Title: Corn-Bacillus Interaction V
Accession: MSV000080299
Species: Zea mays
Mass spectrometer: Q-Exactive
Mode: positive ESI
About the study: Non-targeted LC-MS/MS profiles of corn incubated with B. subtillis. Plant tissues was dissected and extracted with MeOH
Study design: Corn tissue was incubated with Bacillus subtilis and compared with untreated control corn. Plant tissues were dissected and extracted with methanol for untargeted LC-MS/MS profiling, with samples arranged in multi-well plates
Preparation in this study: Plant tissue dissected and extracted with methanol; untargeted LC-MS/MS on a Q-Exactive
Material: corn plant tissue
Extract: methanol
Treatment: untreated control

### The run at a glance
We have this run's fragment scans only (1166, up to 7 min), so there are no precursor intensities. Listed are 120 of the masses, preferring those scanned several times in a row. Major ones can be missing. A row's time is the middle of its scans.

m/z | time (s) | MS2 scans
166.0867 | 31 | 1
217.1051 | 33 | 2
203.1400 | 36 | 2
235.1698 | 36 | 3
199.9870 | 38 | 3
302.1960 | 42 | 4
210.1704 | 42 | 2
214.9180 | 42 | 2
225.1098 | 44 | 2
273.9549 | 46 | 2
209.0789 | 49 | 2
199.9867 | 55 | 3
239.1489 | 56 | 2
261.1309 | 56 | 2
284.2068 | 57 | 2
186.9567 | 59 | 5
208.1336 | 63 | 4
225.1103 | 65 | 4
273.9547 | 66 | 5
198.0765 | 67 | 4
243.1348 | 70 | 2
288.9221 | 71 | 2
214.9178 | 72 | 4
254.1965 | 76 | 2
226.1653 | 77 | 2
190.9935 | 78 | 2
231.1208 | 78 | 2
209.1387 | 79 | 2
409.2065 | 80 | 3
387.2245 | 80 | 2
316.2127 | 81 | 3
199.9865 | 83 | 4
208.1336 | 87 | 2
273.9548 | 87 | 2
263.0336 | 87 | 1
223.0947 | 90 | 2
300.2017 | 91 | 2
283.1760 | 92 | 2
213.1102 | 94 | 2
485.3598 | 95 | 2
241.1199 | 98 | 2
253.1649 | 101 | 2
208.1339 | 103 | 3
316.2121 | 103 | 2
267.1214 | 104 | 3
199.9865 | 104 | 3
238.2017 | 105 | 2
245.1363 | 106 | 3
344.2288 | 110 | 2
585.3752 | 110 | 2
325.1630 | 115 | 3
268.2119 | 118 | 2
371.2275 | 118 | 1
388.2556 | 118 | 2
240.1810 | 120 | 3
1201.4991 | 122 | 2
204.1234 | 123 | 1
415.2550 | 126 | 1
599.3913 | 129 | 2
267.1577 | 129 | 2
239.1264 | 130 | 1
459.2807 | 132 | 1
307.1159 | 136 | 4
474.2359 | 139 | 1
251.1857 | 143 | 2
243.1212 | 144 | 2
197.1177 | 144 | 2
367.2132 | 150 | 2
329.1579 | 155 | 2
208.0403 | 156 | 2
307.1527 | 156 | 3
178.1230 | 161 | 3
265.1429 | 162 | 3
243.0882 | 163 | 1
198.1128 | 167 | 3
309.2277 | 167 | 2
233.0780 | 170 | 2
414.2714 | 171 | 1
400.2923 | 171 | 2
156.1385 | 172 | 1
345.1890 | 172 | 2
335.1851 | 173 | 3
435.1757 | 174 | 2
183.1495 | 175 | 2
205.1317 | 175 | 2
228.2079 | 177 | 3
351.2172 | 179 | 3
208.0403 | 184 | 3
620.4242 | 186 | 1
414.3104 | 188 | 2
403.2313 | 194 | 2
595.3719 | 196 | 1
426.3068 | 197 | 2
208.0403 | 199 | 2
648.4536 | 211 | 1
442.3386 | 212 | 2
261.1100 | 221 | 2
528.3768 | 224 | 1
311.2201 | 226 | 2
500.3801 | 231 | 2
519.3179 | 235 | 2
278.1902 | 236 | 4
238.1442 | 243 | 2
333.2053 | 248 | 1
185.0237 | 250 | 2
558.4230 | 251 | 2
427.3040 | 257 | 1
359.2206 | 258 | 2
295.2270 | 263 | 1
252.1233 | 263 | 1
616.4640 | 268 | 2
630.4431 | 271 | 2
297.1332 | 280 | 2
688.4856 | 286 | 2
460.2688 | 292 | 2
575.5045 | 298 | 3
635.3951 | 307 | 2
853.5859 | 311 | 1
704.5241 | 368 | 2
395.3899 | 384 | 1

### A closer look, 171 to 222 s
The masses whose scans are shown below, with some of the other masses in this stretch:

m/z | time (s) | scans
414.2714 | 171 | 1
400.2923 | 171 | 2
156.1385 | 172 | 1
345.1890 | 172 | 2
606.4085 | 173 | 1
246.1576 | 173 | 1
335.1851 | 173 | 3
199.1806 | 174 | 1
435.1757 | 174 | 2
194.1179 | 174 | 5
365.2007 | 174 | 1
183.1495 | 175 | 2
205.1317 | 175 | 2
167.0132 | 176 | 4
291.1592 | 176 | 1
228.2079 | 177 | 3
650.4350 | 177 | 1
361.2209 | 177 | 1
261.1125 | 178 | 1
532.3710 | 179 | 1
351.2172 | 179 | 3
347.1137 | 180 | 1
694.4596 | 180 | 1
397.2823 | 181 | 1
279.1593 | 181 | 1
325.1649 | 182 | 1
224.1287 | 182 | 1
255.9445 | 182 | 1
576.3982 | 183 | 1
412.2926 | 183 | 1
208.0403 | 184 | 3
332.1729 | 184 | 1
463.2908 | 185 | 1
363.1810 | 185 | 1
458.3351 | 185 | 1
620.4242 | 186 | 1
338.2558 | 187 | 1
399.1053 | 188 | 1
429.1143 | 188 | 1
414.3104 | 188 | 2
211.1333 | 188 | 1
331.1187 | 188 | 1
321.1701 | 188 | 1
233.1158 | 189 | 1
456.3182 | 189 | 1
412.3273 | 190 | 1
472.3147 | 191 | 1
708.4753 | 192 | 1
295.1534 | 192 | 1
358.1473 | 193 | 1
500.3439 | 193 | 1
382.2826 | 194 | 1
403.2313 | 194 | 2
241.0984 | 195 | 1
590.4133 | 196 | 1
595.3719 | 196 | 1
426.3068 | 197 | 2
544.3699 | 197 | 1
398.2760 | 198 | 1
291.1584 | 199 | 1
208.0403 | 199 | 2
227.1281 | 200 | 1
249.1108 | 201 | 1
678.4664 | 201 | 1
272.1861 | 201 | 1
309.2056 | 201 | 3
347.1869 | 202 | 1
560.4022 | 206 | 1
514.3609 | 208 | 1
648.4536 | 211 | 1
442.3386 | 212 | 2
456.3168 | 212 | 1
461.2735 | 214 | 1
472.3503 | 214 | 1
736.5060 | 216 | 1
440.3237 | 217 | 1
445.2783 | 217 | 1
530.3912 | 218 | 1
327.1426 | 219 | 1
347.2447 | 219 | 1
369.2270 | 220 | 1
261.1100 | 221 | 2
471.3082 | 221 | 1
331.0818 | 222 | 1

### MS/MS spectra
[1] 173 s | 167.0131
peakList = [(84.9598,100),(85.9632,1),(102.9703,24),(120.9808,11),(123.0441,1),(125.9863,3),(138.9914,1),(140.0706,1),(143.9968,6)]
Likely inorganic or metal-containing ion.

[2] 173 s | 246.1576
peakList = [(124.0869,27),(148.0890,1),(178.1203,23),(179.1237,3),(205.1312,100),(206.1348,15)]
Tentative composition C12H21N3NaO+. This ion alone may not settle the call.
Fragment ions:
  124.0869 = C6H10N3+
  178.1203 = C9H17NNaO+ loss of C3H4N2
  205.1312 = C10H18N2NaO+ loss of C2H3N

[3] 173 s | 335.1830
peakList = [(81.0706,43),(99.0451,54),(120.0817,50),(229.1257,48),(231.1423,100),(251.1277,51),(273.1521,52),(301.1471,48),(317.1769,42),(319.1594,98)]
Small ions: 120.0817 C8H10N+, 99.0451 C5H7O2+, 81.0706 C6H9+. No confident formula. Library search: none.

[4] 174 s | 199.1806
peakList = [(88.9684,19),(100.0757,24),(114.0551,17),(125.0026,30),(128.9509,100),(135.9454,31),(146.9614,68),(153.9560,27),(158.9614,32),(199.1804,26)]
Tentative composition C11H23N2O+. This spectrum alone may not be enough to confirm it. Much of the strong signal is not assigned to this ion.

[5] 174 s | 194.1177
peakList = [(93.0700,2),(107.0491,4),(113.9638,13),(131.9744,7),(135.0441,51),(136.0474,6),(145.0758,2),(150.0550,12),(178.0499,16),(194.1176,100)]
Ion C11H16NO2+, likely [M+H]+ of C11H15NO2; structure open.
Fragment ions:
  93.0700 = C7H9+
  107.0491 = C7H7O+ loss of C4H9NO
  135.0441 = C8H7O2+ loss of C3H9N
  150.0550 = C8H8NO2+ loss of C3H8
  194.1176 = C11H16NO2+ (precursor)

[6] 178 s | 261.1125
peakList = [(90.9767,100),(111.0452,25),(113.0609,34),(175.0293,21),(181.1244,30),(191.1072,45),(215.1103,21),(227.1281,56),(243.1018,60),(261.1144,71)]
Tentative composition C15H17O4+.

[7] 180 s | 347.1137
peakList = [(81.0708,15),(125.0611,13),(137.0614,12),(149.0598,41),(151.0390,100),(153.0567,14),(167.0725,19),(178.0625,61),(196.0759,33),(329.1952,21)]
Small ions: 81.0708 C6H9+. No confident formula. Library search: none.

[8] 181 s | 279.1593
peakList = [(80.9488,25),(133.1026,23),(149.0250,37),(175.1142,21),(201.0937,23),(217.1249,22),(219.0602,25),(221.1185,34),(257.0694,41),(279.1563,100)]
Mass differences fit C6H10O4 to 133.1026. No confident formula. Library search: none.

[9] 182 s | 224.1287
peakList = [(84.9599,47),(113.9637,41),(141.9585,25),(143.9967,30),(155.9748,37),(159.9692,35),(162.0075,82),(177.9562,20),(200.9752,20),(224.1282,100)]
Tentative composition C12H18NO3+. This spectrum alone may not be enough to confirm it. Much of the strong signal is not assigned to this ion.

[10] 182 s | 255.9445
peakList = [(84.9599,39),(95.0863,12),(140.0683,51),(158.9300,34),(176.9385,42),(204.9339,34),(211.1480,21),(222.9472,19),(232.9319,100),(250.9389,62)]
Likely inorganic or metal-containing ion.

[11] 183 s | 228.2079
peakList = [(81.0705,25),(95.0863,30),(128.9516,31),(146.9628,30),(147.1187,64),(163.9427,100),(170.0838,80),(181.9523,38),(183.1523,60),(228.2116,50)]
Tentative composition C12H26N3O+. A better scan would help confirm this.

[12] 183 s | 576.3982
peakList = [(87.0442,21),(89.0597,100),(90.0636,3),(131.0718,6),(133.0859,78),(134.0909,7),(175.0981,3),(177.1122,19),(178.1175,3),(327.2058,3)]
Tentative composition C26H58NO12+.
Fragment ions:
  87.0442 = C4H7O2+
  89.0597 = C4H9O2+
  133.0859 = C6H13O3+
  177.1122 = C8H17O4+

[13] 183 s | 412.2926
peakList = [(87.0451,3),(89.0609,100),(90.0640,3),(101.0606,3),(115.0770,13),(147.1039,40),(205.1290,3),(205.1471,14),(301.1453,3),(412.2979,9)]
Small ions: 89.0609 C4H9O2+. Candidate ion formulas, none certain: C19H42NO8+ 0.11. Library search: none.

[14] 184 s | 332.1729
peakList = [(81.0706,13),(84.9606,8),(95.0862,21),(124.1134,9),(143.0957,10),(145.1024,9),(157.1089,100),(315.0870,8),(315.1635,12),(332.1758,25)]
Small ions: 145.1024 C11H13+, 124.1134 C8H14N+, 95.0862 C7H11+, 81.0706 C6H9+. No confident formula. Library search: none.

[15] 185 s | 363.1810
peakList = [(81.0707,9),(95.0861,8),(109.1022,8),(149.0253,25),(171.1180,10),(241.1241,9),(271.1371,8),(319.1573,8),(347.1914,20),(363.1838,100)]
Small ions: 171.1180 C13H15+, 109.1022 C8H13+, 95.0861 C7H11+, 81.0707 C6H9+. No confident formula. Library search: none.

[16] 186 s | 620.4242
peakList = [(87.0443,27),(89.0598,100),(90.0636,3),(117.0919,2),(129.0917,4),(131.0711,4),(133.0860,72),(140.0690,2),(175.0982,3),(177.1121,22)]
Tentative composition C28H62NO13+.
Fragment ions:
  87.0443 = C4H7O2+
  89.0598 = C4H9O2+
  133.0860 = C6H13O3+
  177.1121 = C8H17O4+

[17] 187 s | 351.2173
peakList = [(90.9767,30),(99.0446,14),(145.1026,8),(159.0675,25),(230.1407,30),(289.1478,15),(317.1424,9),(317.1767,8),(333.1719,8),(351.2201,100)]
Small ions: 99.0446 C5H7O2+. No confident formula. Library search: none.

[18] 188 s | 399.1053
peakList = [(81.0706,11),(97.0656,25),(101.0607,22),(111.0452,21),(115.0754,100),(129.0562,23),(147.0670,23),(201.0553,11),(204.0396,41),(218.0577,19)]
Small ions: 111.0452 C6H7O2+, 101.0607 C5H9O2+, 97.0656 C6H9O+, 81.0706 C6H9+. Candidate ion formulas, none certain: C17H23N2O5S2+ 0.09. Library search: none.

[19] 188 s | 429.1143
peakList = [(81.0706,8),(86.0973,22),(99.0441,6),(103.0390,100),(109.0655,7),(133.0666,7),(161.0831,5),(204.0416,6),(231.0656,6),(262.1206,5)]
Small ions: 109.0655 C7H9O+, 103.0390 C4H7O3+, 86.0973 C5H12N+, 81.0706 C6H9+. Candidate ion formulas, none certain: C17H21N2O11+ 0.43. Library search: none.

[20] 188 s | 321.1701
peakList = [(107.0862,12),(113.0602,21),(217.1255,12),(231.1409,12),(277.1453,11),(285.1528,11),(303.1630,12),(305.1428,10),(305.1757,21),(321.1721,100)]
Ion C18H25O5+, likely [M+H]+ of C18H24O5; structure open.

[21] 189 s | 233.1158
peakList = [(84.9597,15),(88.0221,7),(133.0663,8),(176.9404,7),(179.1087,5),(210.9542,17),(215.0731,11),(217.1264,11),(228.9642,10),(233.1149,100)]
Tentative composition C12H18NaO3+. A better scan would help confirm this.

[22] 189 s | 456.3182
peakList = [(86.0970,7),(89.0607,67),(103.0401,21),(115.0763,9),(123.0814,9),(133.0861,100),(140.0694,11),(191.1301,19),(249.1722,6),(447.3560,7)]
Tentative composition C21H46NO9+.
Fragment ions:
  89.0607 = C4H9O2+
  103.0401 = C4H7O3+
  115.0763 = C6H11O2+
  123.0814 = C8H11O+
  133.0861 = C6H13O3+
  191.1301 = C12H17NO+•

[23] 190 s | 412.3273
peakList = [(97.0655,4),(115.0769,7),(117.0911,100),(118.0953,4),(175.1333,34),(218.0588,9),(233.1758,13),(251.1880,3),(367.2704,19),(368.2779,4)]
Tentative composition C20H46NO7+.
Fragment ions:
  117.0911 = C6H13O2+
  175.1333 = C9H19O3+
  367.2704 = C18H39O7+ loss of C2H7N
Possible structures for C20H42O7 [M+NH4]+ (probability):
  CCOCC(C)OCC(C)OCC(C)OCC(C)OCC(C)OCC(C)O 0.32
  CCOC(C)COC(C)COC(C)COC(C)COC(C)COC(C)CO 0.15
  not listed 0.53

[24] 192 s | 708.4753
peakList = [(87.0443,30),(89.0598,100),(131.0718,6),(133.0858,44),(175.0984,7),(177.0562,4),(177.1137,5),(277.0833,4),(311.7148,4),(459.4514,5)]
Ion C32H70NO15+, likely [M+NH4]+ of C32H66O15; structure open. Class: Organooxygen compounds.
Fragment ions:
  87.0443 = C4H7O2+
  89.0598 = C4H9O2+
  133.0858 = C6H13O3+

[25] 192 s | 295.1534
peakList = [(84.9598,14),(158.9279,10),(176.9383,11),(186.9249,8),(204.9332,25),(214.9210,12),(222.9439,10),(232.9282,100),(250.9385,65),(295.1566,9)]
Tentative composition C14H24NaO5+. A better scan would help confirm this. Much of the strong signal is not assigned to this ion.

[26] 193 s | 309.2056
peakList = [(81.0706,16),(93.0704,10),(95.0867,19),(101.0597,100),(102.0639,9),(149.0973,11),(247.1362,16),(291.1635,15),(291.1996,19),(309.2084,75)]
Tentative composition C18H29O4+. A better scan would help confirm this.
Fragment ions:
  81.0706 = C6H9+
  93.0704 = C7H9+
  95.0867 = C7H11+
  101.0597 = C5H9O2+
  149.0973 = C10H13O+
  309.2084 = C18H29O4+ (precursor)

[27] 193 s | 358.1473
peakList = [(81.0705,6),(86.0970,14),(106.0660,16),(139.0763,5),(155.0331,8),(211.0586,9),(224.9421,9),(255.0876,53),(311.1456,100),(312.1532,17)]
Candidate ion formulas, none certain: C20H24NO3S+ 0.58; C14H25NNaO8+ 0.10. The first would be C20H23NO3S as [M+H]+. If C20H24NO3S+: fragments: 211.0586 C14H11S+, 139.0763 C8H11O2+, 106.0660 C7H8N+, 86.0970 C5H12N+, 81.0705 C6H9+. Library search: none.

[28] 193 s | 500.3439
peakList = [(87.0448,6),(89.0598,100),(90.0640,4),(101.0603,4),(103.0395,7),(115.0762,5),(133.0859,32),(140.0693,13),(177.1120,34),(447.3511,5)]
Small ions: 103.0395 C4H7O3+, 89.0598 C4H9O2+, 87.0448 C4H7O2+. No confident formula. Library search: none.

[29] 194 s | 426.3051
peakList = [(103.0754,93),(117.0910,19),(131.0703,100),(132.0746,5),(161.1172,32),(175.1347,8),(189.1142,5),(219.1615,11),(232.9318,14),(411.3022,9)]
Candidate ion formulas, none certain: C24H44NO3S+ 0.24; C20H44NO8+ 0.19. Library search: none.

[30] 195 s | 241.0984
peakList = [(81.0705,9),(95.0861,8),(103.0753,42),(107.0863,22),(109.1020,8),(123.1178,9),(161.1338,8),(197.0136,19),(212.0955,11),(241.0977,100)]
Small ions: 161.1338 C12H17+, 123.1178 C9H15+, 109.1020 C8H13+, 107.0863 C8H11+, 95.0861 C7H11+, 81.0705 C6H9+. No confident formula. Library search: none.

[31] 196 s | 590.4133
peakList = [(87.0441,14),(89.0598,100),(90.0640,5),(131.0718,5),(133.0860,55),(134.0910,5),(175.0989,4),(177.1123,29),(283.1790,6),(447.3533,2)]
Ion C27H60NO12+, likely [M+NH4]+ of C27H56O12; structure open. Class: Organooxygen compounds.
Fragment ions:
  87.0441 = C4H7O2+
  89.0598 = C4H9O2+
  133.0860 = C6H13O3+
  177.1123 = C8H17O4+
Possible structures for C27H56O12 [M+NH4]+ (probability):
  CC(CO)OCC(C)OCC(C)OCC(C)OCC(C)OCCOCCOCCOCCOCCOCCO (in silico) 0.13
  CCC(C)COCCOCCOCCOCCOCCOCCOCCOCCOCCOCCOCCO 0.07
  CCCCCOCCOCCOCCOCCOCCOCCOCCOCCOCCOCCOCCO 0.03
  not listed 0.77

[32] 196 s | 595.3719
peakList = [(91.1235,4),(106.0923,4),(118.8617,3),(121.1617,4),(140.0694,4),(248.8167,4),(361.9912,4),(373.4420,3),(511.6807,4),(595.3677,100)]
Comes out with scan 31, and together they fit one molecule, C27H56O12, as [M+NH4]+ there and [M+Na]+ here. That would make the ion C27H56NaO12+.

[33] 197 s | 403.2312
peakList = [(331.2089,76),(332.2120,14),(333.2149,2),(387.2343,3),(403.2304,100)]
Ion C18H36NaO8+, likely [M+Na]+ of C18H36O8; structure open.
Fragment ions:
  331.2089 = C15H32NaO6+ loss of C3H4O2
  403.2304 = C18H36NaO8+ (precursor)

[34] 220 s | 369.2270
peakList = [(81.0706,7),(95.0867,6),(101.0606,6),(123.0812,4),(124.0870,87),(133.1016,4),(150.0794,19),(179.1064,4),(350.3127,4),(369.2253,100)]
A weak lead: FA 18:1;O4, C18H34O6, [M+Na]+. This ion alone may not settle the call.
Fragment ions:
  81.0706 = C6H9+
  95.0867 = C7H11+
  101.0606 = C5H9O2+
  123.0812 = C8H11O+
  133.1016 = C10H13+
  179.1064 = C11H15O2+
  369.2253 = C18H34NaO6+ (precursor)

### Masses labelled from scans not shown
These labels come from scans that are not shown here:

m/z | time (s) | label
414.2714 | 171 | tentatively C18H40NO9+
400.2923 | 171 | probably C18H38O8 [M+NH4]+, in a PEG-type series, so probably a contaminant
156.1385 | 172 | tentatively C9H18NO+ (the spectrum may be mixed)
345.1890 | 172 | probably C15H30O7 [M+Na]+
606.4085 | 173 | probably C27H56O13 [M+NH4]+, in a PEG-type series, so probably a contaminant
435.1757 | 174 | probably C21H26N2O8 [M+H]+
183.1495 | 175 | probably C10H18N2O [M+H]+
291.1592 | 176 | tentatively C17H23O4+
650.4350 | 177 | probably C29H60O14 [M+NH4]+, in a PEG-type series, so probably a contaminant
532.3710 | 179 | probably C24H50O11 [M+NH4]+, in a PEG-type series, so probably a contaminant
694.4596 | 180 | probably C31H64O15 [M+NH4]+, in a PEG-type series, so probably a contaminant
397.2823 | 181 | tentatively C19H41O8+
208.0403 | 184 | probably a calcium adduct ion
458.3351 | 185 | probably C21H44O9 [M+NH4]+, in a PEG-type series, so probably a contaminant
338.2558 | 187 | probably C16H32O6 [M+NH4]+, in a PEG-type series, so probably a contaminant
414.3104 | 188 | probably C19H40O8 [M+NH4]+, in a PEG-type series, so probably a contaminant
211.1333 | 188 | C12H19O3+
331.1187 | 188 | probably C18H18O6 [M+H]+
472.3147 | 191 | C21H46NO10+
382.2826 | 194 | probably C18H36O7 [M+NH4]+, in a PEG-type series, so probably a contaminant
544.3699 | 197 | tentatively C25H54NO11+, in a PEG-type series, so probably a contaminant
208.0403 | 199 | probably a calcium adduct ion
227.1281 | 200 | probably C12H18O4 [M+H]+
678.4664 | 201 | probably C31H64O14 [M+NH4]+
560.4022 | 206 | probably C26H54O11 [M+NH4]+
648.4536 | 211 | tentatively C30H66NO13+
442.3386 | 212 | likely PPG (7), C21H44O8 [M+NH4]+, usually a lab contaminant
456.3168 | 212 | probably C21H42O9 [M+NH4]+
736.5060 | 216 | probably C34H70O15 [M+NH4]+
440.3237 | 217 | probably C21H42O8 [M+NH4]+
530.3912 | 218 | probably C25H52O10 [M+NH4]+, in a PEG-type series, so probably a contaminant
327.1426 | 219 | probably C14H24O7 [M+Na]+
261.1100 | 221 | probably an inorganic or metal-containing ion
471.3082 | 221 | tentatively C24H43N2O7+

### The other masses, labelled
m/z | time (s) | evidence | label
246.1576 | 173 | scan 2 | tentatively C12H21N3NaO+
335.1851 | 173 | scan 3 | not assigned
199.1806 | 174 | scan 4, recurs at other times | tentatively C11H23N2O+ (the spectrum may be mixed) (perhaps background, or a peak's tail)
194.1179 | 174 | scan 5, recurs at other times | probably C11H15NO2 [M+H]+ (perhaps background, or a peak's tail)
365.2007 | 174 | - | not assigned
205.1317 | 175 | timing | probably [M+Na]+ of the molecule that gives 183.1495 (C10H18N2O)
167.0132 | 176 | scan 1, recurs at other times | probably an inorganic or metal-containing ion (perhaps background, or a peak's tail)
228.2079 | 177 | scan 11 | tentatively C12H26N3O+
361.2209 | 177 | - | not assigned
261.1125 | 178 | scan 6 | tentatively C15H17O4+
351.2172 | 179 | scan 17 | not assigned
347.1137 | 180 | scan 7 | not assigned
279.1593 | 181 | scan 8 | not assigned
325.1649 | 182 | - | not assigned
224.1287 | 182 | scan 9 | tentatively C12H18NO3+ (the spectrum may be mixed)
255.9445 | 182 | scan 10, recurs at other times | probably an inorganic or metal-containing ion (perhaps background, or a peak's tail)
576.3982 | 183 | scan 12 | tentatively C26H58NO12+, in a PEG-type series, so probably a contaminant
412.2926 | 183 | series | probably an ethoxylated polymer, one of a series 44.026 Da apart in neutral mass
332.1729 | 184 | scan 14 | not assigned
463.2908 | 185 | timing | probably [M+Na]+ of the molecule that gives 458.3351 (C21H44O9), in a PEG-type series, so probably a contaminant
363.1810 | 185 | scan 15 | not assigned
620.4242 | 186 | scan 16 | tentatively C28H62NO13+, in a PEG-type series, so probably a contaminant
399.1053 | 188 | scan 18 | not assigned
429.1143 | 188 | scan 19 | not assigned
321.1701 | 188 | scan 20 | probably C18H24O5 [M+H]+
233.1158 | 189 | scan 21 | tentatively C12H18NaO3+
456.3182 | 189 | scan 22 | tentatively C21H46NO9+, in a PEG-type series, so probably a contaminant
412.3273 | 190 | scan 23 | tentatively C20H46NO7+
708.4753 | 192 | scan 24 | probably C32H66O15 [M+NH4]+, in a PEG-type series, so probably a contaminant
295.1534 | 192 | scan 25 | tentatively C14H24NaO5+ (the spectrum may be mixed)
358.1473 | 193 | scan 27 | not assigned
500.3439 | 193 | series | probably an ethoxylated polymer, one of a series 44.026 Da apart in neutral mass
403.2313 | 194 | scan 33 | probably C18H36O8 [M+Na]+
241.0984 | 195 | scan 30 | not assigned
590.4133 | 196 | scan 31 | probably C27H56O12 [M+NH4]+
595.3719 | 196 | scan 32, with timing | probably [M+Na]+ of the molecule that gives 590.4133 (C27H56O12)
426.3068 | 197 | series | probably an ethoxylated polymer, one of a series 44.026 Da apart in neutral mass
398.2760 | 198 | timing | probably [M+NH4]+ of the molecule that gives 403.2313 (C18H36O8)
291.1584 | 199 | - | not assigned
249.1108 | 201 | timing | probably [M+Na]+ of the molecule that gives 227.1281 (C12H18O4)
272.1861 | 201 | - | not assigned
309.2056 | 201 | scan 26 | tentatively C18H29O4+
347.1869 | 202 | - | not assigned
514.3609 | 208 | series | probably an ethoxylated polymer, one of a series 44.026 Da apart in neutral mass
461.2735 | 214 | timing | probably [M+Na]+ of the molecule that gives 456.3168 (C21H42O9)
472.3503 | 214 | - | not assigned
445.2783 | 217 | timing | probably [M+Na]+ of the molecule that gives 440.3237 (C21H42O8)
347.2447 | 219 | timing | probably [M+H]+ of the molecule that gives 369.2270 (tentatively FA 18:1;O4)
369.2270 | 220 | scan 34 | tentatively FA 18:1;O4, C18H34O6 [M+Na]+
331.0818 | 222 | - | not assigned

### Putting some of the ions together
- At 175 s, 2 masses probably come from one molecule, C10H18N2O: 183.1495 [M+H]+ and 205.1317 [M+Na]+.
- At 185 s, 2 masses probably come from one molecule, C21H44O9, in a PEG-type series, so probably a contaminant: 458.3351 [M+NH4]+ and 463.2908 [M+Na]+.
- At 194 s, 2 masses probably come from one molecule, C18H36O8: 403.2313 [M+Na]+ and 398.2760 [M+NH4]+.
- At 196 s, 2 masses probably come from one molecule, C27H56O12: 590.4133 [M+NH4]+ and 595.3719 [M+Na]+.
- At 200 s, 2 masses probably come from one molecule, C12H18O4: 227.1281 [M+H]+ and 249.1108 [M+Na]+.
- At 212 s, 2 masses probably come from one molecule, C21H42O9: 456.3168 [M+NH4]+ and 461.2735 [M+Na]+.
- At 217 s, 2 masses probably come from one molecule, C21H42O8: 440.3237 [M+NH4]+ and 445.2783 [M+Na]+.
- At 220 s, 2 masses probably come from one molecule, tentatively FA 18:1;O4 (C18H34O6): 369.2270 [M+Na]+ and 347.2447 [M+H]+.